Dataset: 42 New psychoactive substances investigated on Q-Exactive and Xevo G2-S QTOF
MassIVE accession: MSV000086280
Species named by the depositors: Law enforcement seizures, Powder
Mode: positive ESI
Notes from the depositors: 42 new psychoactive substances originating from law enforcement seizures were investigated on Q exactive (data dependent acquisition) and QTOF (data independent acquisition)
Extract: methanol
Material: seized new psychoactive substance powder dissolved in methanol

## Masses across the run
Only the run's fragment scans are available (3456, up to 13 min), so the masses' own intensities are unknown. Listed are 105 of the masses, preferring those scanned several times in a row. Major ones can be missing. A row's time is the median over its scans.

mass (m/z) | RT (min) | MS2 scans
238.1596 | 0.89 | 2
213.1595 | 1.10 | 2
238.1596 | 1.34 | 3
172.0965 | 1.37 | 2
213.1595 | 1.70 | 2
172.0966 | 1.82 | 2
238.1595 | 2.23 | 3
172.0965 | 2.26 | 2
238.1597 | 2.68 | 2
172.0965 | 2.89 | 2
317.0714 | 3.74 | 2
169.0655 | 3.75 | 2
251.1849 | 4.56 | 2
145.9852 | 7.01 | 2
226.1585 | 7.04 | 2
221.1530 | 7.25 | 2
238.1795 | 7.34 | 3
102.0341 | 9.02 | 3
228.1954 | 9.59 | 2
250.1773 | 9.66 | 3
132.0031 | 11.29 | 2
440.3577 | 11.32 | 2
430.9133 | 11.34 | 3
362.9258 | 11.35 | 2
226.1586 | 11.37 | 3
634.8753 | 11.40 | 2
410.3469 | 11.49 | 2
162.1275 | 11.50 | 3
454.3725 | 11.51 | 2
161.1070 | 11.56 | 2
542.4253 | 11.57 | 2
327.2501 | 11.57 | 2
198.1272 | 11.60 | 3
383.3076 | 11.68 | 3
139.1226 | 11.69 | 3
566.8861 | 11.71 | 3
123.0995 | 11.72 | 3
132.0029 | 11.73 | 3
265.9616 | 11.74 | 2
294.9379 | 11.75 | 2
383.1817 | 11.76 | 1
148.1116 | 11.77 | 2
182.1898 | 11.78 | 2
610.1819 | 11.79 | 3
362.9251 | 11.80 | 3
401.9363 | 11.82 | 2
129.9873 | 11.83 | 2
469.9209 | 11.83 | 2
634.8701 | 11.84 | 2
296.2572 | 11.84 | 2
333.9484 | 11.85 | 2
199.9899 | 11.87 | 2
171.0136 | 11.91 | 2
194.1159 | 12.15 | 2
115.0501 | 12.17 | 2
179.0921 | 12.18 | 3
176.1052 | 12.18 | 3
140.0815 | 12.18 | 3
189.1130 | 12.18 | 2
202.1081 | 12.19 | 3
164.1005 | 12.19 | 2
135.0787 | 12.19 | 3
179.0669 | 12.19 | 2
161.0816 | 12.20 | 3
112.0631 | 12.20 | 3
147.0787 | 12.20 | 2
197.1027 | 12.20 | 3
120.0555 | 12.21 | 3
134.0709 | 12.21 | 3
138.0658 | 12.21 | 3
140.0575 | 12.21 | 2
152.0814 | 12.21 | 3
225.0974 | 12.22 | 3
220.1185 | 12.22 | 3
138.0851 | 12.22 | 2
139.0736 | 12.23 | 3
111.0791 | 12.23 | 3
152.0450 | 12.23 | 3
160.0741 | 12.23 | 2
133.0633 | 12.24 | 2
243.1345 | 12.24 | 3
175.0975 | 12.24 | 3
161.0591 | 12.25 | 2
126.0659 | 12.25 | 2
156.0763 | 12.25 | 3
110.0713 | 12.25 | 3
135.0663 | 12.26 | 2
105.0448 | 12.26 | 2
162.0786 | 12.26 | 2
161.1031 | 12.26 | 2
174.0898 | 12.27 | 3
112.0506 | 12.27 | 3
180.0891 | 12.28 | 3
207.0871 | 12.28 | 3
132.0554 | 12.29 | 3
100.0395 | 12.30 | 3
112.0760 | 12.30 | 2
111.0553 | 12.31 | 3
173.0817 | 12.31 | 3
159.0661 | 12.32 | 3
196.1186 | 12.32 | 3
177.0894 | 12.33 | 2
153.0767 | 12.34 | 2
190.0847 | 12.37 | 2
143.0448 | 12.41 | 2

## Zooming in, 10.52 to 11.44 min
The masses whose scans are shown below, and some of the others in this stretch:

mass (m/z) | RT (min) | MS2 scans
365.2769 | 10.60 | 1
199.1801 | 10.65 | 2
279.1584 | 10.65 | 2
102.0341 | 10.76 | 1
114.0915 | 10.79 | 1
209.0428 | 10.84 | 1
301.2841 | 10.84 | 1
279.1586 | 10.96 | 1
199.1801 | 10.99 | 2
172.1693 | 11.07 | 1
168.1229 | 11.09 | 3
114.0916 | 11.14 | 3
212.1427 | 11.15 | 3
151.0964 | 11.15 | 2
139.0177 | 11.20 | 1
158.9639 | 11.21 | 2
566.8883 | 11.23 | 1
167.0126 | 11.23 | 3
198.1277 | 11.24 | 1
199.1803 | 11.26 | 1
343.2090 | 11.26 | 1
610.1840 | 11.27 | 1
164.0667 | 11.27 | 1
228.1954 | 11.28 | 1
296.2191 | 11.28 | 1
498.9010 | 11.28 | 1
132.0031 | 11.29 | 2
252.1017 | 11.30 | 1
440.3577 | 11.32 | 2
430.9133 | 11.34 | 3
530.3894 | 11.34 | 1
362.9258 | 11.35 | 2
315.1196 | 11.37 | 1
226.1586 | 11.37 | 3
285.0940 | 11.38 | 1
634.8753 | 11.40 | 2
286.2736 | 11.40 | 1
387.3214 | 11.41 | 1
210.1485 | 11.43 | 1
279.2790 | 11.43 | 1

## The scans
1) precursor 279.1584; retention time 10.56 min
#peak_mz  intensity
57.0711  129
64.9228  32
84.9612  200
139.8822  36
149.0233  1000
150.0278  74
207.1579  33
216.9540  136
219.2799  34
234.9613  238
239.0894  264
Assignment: Ion C16H23O4+, likely [M+H]+ of C16H22O4; structure open. (p = 1.00).
Peak assignments: 57.0711 C4H9+ | 149.0233 C8H5O3+

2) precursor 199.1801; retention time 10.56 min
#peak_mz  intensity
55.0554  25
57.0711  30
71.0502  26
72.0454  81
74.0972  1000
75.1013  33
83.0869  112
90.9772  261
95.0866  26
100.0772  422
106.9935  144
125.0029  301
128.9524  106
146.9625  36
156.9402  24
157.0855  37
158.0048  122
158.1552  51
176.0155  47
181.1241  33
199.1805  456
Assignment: Ion C11H23N2O+, likely [M+H]+ of C11H22N2O; structure open. (p = 0.92).
Peak assignments: 72.0454 C3H6NO+ | 74.0972 C4H12N+ | 83.0869 C6H11+ | 100.0772 C5H10NO+ (C6H13N lost) | 158.1552 C9H20NO+ (C2H3N lost) | 199.1805 C11H23N2O+ precursor
Candidates for C11H22N2O [M+H]+, with the chance of each: 3-cyclohexyl-1,1-diethylurea, CCN(CC)C(=O)NC1CCCCC1 36% | something else 64%

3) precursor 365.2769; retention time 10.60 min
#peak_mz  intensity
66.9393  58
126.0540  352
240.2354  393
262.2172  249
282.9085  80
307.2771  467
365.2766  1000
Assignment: Lauramidopropyl betaine, CCCCCCCCCCCC(=O)NCCC[N+](C)(C)CC(=O)[O-] or a close isomer (C19H38N2O3, [M+Na]+). (p = 0.94).
Peak assignments: 240.2354 C15H30NO+ | 307.2771 C19H35N2O+ | 365.2766 C19H38N2NaO3+ precursor

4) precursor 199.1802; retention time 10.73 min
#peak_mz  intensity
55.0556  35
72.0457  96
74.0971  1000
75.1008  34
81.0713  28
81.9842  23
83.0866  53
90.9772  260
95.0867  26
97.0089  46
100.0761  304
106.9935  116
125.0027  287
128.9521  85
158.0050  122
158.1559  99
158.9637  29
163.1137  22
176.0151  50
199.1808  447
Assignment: Ion C11H23N2O+, likely [M+H]+ of C11H22N2O; structure open. (p = 0.92).
Peak assignments: 72.0457 C3H6NO+ | 74.0971 C4H12N+ | 83.0866 C6H11+ | 100.0761 C5H10NO+ (C6H13N lost) | 158.1559 C9H20NO+ (C2H3N lost) | 199.1808 C11H23N2O+ precursor
Candidates for C11H22N2O [M+H]+, with the chance of each: 3-cyclohexyl-1,1-diethylurea, CCN(CC)C(=O)NC1CCCCC1 36% | something else 64%

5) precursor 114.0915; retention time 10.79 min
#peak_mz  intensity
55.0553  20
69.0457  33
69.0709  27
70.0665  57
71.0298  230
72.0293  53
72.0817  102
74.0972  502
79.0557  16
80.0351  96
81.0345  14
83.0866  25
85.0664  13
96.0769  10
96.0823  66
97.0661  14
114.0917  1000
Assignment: Ion C6H12NO+, likely [M+H]+ of C6H11NO; structure open. (p = 0.97).
Peak assignments: 55.0553 C4H7+ (C2H5NO lost) | 69.0709 C5H9+ (CH3NO lost) | 70.0665 C4H8N+ (C2H4O lost) | 72.0817 C4H10N+ (C2H2O lost) | 96.0823 C6H10N+ (H2O lost) | 114.0917 C6H12NO+ precursor
Candidates for C6H11NO [M+H]+, with the chance of each: Caprolactam, OC1=NCCCCC1 39% | azepan-4-one, O=C1CCCNCC1 3% | 2-Acetylpyrrolidine, CC(=O)C1CCCN1 3% | something else 55%

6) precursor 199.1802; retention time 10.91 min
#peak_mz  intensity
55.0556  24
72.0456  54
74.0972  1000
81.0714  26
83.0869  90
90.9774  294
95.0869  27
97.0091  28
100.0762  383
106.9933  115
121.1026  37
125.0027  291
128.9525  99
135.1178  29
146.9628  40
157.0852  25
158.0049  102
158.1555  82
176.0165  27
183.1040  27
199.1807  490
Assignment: Ion C11H23N2O+, likely [M+H]+ of C11H22N2O; structure open. (p = 0.92).
Peak assignments: 72.0456 C3H6NO+ | 74.0972 C4H12N+ | 83.0869 C6H11+ | 100.0762 C5H10NO+ (C6H13N lost) | 158.1555 C9H20NO+ (C2H3N lost) | 199.1807 C11H23N2O+ precursor
Candidates for C11H22N2O [M+H]+, with the chance of each: 3-cyclohexyl-1,1-diethylurea, CCN(CC)C(=O)NC1CCCCC1 36% | something else 64%

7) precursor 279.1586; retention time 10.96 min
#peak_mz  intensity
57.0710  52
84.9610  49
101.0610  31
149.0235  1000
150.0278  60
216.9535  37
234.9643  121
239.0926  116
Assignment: Ion C16H23O4+, likely [M+H]+ of C16H22O4; structure open. (p = 1.00).
Peak assignments: 57.0710 C4H9+ | 149.0235 C8H5O3+

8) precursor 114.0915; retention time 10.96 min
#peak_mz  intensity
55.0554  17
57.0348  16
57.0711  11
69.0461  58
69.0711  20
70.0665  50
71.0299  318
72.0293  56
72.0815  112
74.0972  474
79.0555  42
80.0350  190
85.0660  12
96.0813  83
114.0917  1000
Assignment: Ion C6H12NO+, likely [M+H]+ of C6H11NO; structure open. (p = 0.98).
Peak assignments: 69.0711 C5H9+ (CH3NO lost) | 70.0665 C4H8N+ (C2H4O lost) | 72.0815 C4H10N+ (C2H2O lost) | 79.0555 C6H7+ (H2O + NH3 lost) | 96.0813 C6H10N+ (H2O lost) | 114.0917 C6H12NO+ precursor
Candidates for C6H11NO [M+H]+, with the chance of each: Caprolactam, OC1=NCCCCC1 39% | azepan-4-one, O=C1CCCNCC1 3% | 2-Acetylpyrrolidine, CC(=O)C1CCCN1 3% | something else 55%

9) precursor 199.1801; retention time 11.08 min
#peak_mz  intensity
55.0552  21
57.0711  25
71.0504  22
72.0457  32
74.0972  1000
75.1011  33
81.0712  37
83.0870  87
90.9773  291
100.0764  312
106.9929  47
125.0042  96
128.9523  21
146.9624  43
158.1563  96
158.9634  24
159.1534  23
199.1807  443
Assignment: Ion C11H23N2O+, likely [M+H]+ of C11H22N2O; structure open. (p = 0.91). Class: Organic carbonic acids and derivatives.
Peak assignments: 74.0972 C4H12N+ | 83.0870 C6H11+ | 100.0764 C5H10NO+ (C6H13N lost) | 199.1807 C11H23N2O+ precursor
Candidates for C11H22N2O [M+H]+, with the chance of each: 3-cyclohexyl-1,1-diethylurea, CCN(CC)C(=O)NC1CCCCC1 36% | something else 64%

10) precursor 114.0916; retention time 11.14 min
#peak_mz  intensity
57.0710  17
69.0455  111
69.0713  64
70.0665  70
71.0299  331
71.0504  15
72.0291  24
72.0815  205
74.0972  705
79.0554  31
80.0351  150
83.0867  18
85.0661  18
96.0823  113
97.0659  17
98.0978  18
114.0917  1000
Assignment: Ion C6H12NO+, likely [M+H]+ of C6H11NO; structure open. (p = 0.98).
Peak assignments: 69.0713 C5H9+ (CH3NO lost) | 70.0665 C4H8N+ (C2H4O lost) | 72.0815 C4H10N+ (C2H2O lost) | 79.0554 C6H7+ (H2O + NH3 lost) | 96.0823 C6H10N+ (H2O lost) | 114.0917 C6H12NO+ precursor
Candidates for C6H11NO [M+H]+, with the chance of each: Caprolactam, OC1=NCCCCC1 39% | azepan-4-one, O=C1CCCNCC1 3% | 2-Acetylpyrrolidine, CC(=O)C1CCCN1 3% | something else 55%

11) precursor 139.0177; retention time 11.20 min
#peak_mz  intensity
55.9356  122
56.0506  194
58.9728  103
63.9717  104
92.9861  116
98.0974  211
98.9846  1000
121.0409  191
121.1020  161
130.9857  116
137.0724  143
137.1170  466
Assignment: Likely calcium adduct ion: CaC4H7N2O+. This scan alone may not settle the call. (p = 0.89)

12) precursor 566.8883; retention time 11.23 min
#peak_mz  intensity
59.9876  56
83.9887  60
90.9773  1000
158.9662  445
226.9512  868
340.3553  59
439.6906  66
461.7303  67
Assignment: Likely salt cluster ion. (p = 0.80)

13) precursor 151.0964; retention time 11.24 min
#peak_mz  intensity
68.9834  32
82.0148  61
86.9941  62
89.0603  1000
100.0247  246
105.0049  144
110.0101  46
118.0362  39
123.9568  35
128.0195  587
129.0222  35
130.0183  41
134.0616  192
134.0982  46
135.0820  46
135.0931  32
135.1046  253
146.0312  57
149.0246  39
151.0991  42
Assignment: [M+H]+ of C6H14O4, probably Triethylene glycol, OCCOCCOCCO.

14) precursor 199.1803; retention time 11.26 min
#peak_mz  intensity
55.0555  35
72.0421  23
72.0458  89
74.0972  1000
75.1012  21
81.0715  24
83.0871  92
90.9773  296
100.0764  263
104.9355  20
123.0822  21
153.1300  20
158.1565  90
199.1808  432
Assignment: Ion C11H23N2O+, likely [M+H]+ of C11H22N2O; structure open. (p = 0.92).
Peak assignments: 72.0458 C3H6NO+ | 74.0972 C4H12N+ | 83.0871 C6H11+ | 100.0764 C5H10NO+ (C6H13N lost) | 199.1808 C11H23N2O+ precursor
Candidates for C11H22N2O [M+H]+, with the chance of each: 3-cyclohexyl-1,1-diethylurea, CCN(CC)C(=O)NC1CCCCC1 20% | something else 80%

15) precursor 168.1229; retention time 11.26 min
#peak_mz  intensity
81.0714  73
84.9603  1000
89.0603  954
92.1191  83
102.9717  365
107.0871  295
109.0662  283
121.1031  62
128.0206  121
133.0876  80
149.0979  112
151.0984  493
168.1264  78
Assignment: Composition C6H18NO4+; not identified further.

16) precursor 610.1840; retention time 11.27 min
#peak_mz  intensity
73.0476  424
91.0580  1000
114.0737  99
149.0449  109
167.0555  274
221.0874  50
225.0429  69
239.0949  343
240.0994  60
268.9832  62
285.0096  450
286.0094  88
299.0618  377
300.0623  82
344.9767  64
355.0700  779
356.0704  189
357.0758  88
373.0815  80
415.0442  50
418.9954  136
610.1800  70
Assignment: Likely siloxane background ion. (p = 0.95)

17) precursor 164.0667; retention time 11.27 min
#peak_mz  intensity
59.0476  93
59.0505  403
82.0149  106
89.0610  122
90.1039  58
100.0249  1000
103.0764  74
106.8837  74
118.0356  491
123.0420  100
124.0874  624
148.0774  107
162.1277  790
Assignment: Formula: undetermined. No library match.

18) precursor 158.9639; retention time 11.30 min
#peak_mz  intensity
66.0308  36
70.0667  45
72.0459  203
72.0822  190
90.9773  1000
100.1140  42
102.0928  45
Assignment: Formula: undetermined. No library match.

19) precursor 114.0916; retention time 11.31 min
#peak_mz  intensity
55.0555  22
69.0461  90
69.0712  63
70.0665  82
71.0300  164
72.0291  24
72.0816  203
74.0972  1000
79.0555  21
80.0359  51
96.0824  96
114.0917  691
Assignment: Composition C6H12NO+; not identified further. (p = 1.00).
Peak assignments: 69.0712 C5H9+ (CH3NO lost) | 70.0665 C4H8N+ (C2H4O lost) | 72.0816 C4H10N+ (C2H2O lost) | 96.0824 C6H10N+ (H2O lost) | 114.0917 C6H12NO+ precursor

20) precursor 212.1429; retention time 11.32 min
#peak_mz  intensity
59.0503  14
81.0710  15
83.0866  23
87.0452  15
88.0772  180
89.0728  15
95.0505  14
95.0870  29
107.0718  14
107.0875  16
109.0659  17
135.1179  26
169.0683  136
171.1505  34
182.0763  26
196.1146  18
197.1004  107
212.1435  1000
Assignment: Ion formula probably C13H19NNa+. Another ion of the same compound would help confirm this.

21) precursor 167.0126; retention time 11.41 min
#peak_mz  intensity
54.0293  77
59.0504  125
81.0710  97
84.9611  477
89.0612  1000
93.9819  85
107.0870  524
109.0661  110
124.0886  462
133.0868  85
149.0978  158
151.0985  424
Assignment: Likely calcium adduct ion: CaC5H7N2O2+. This scan alone may not settle the call. (p = 0.86)

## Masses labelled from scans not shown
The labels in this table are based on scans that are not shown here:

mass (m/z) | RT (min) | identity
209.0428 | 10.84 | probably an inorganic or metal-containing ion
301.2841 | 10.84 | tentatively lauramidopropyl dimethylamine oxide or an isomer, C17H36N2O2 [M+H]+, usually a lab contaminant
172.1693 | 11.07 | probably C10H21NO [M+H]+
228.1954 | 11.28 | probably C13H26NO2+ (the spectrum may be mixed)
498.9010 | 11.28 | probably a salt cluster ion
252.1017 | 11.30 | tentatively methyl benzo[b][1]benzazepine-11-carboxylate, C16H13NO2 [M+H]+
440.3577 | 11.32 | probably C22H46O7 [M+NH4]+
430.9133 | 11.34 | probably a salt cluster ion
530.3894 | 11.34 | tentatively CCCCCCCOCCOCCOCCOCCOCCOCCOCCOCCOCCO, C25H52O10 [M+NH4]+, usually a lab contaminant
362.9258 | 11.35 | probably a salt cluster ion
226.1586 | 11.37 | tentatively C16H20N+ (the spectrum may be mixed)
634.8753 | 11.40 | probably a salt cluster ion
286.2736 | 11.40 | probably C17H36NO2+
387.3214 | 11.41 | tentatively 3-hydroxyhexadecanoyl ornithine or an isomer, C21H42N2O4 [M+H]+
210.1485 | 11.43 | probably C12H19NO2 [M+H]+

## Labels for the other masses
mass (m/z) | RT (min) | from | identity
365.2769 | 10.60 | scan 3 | Lauramidopropyl betaine or an isomer, C19H38N2O3 [M+Na]+, usually a lab contaminant
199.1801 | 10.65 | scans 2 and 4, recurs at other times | probably C11H22N2O [M+H]+ (perhaps background, or a peak's tail)
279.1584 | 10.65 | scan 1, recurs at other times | probably C16H22O4 [M+H]+ (perhaps background, or a peak's tail)
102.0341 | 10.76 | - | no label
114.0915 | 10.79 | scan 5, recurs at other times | probably C6H11NO [M+H]+ (perhaps background, or a peak's tail)
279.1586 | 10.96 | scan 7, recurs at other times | probably C16H22O4 [M+H]+ (perhaps background, or a peak's tail)
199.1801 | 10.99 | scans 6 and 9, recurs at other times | probably C11H22N2O [M+H]+ (perhaps background, or a peak's tail)
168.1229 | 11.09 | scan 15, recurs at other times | probably C6H18NO4+ (perhaps background, or a peak's tail)
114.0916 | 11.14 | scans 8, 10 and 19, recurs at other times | probably C6H11NO [M+H]+ (perhaps background, or a peak's tail)
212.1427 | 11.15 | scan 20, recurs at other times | tentatively C13H19NNa+ (perhaps background, or a peak's tail)
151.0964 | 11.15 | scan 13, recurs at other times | likely Triethylene glycol, C6H14O4 [M+H]+, usually a lab contaminant (perhaps background, or a peak's tail)
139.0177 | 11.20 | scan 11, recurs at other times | probably a calcium adduct ion (perhaps background, or a peak's tail)
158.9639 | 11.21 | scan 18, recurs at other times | no label (perhaps background, or a peak's tail)
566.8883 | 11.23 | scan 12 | probably a salt cluster ion
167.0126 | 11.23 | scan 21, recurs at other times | probably a calcium adduct ion (perhaps background, or a peak's tail)
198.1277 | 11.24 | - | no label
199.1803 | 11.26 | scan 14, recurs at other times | probably C11H22N2O [M+H]+ (perhaps background, or a peak's tail)
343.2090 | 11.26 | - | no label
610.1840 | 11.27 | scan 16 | probably a siloxane background ion
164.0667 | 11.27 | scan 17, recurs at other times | no label (perhaps background, or a peak's tail)
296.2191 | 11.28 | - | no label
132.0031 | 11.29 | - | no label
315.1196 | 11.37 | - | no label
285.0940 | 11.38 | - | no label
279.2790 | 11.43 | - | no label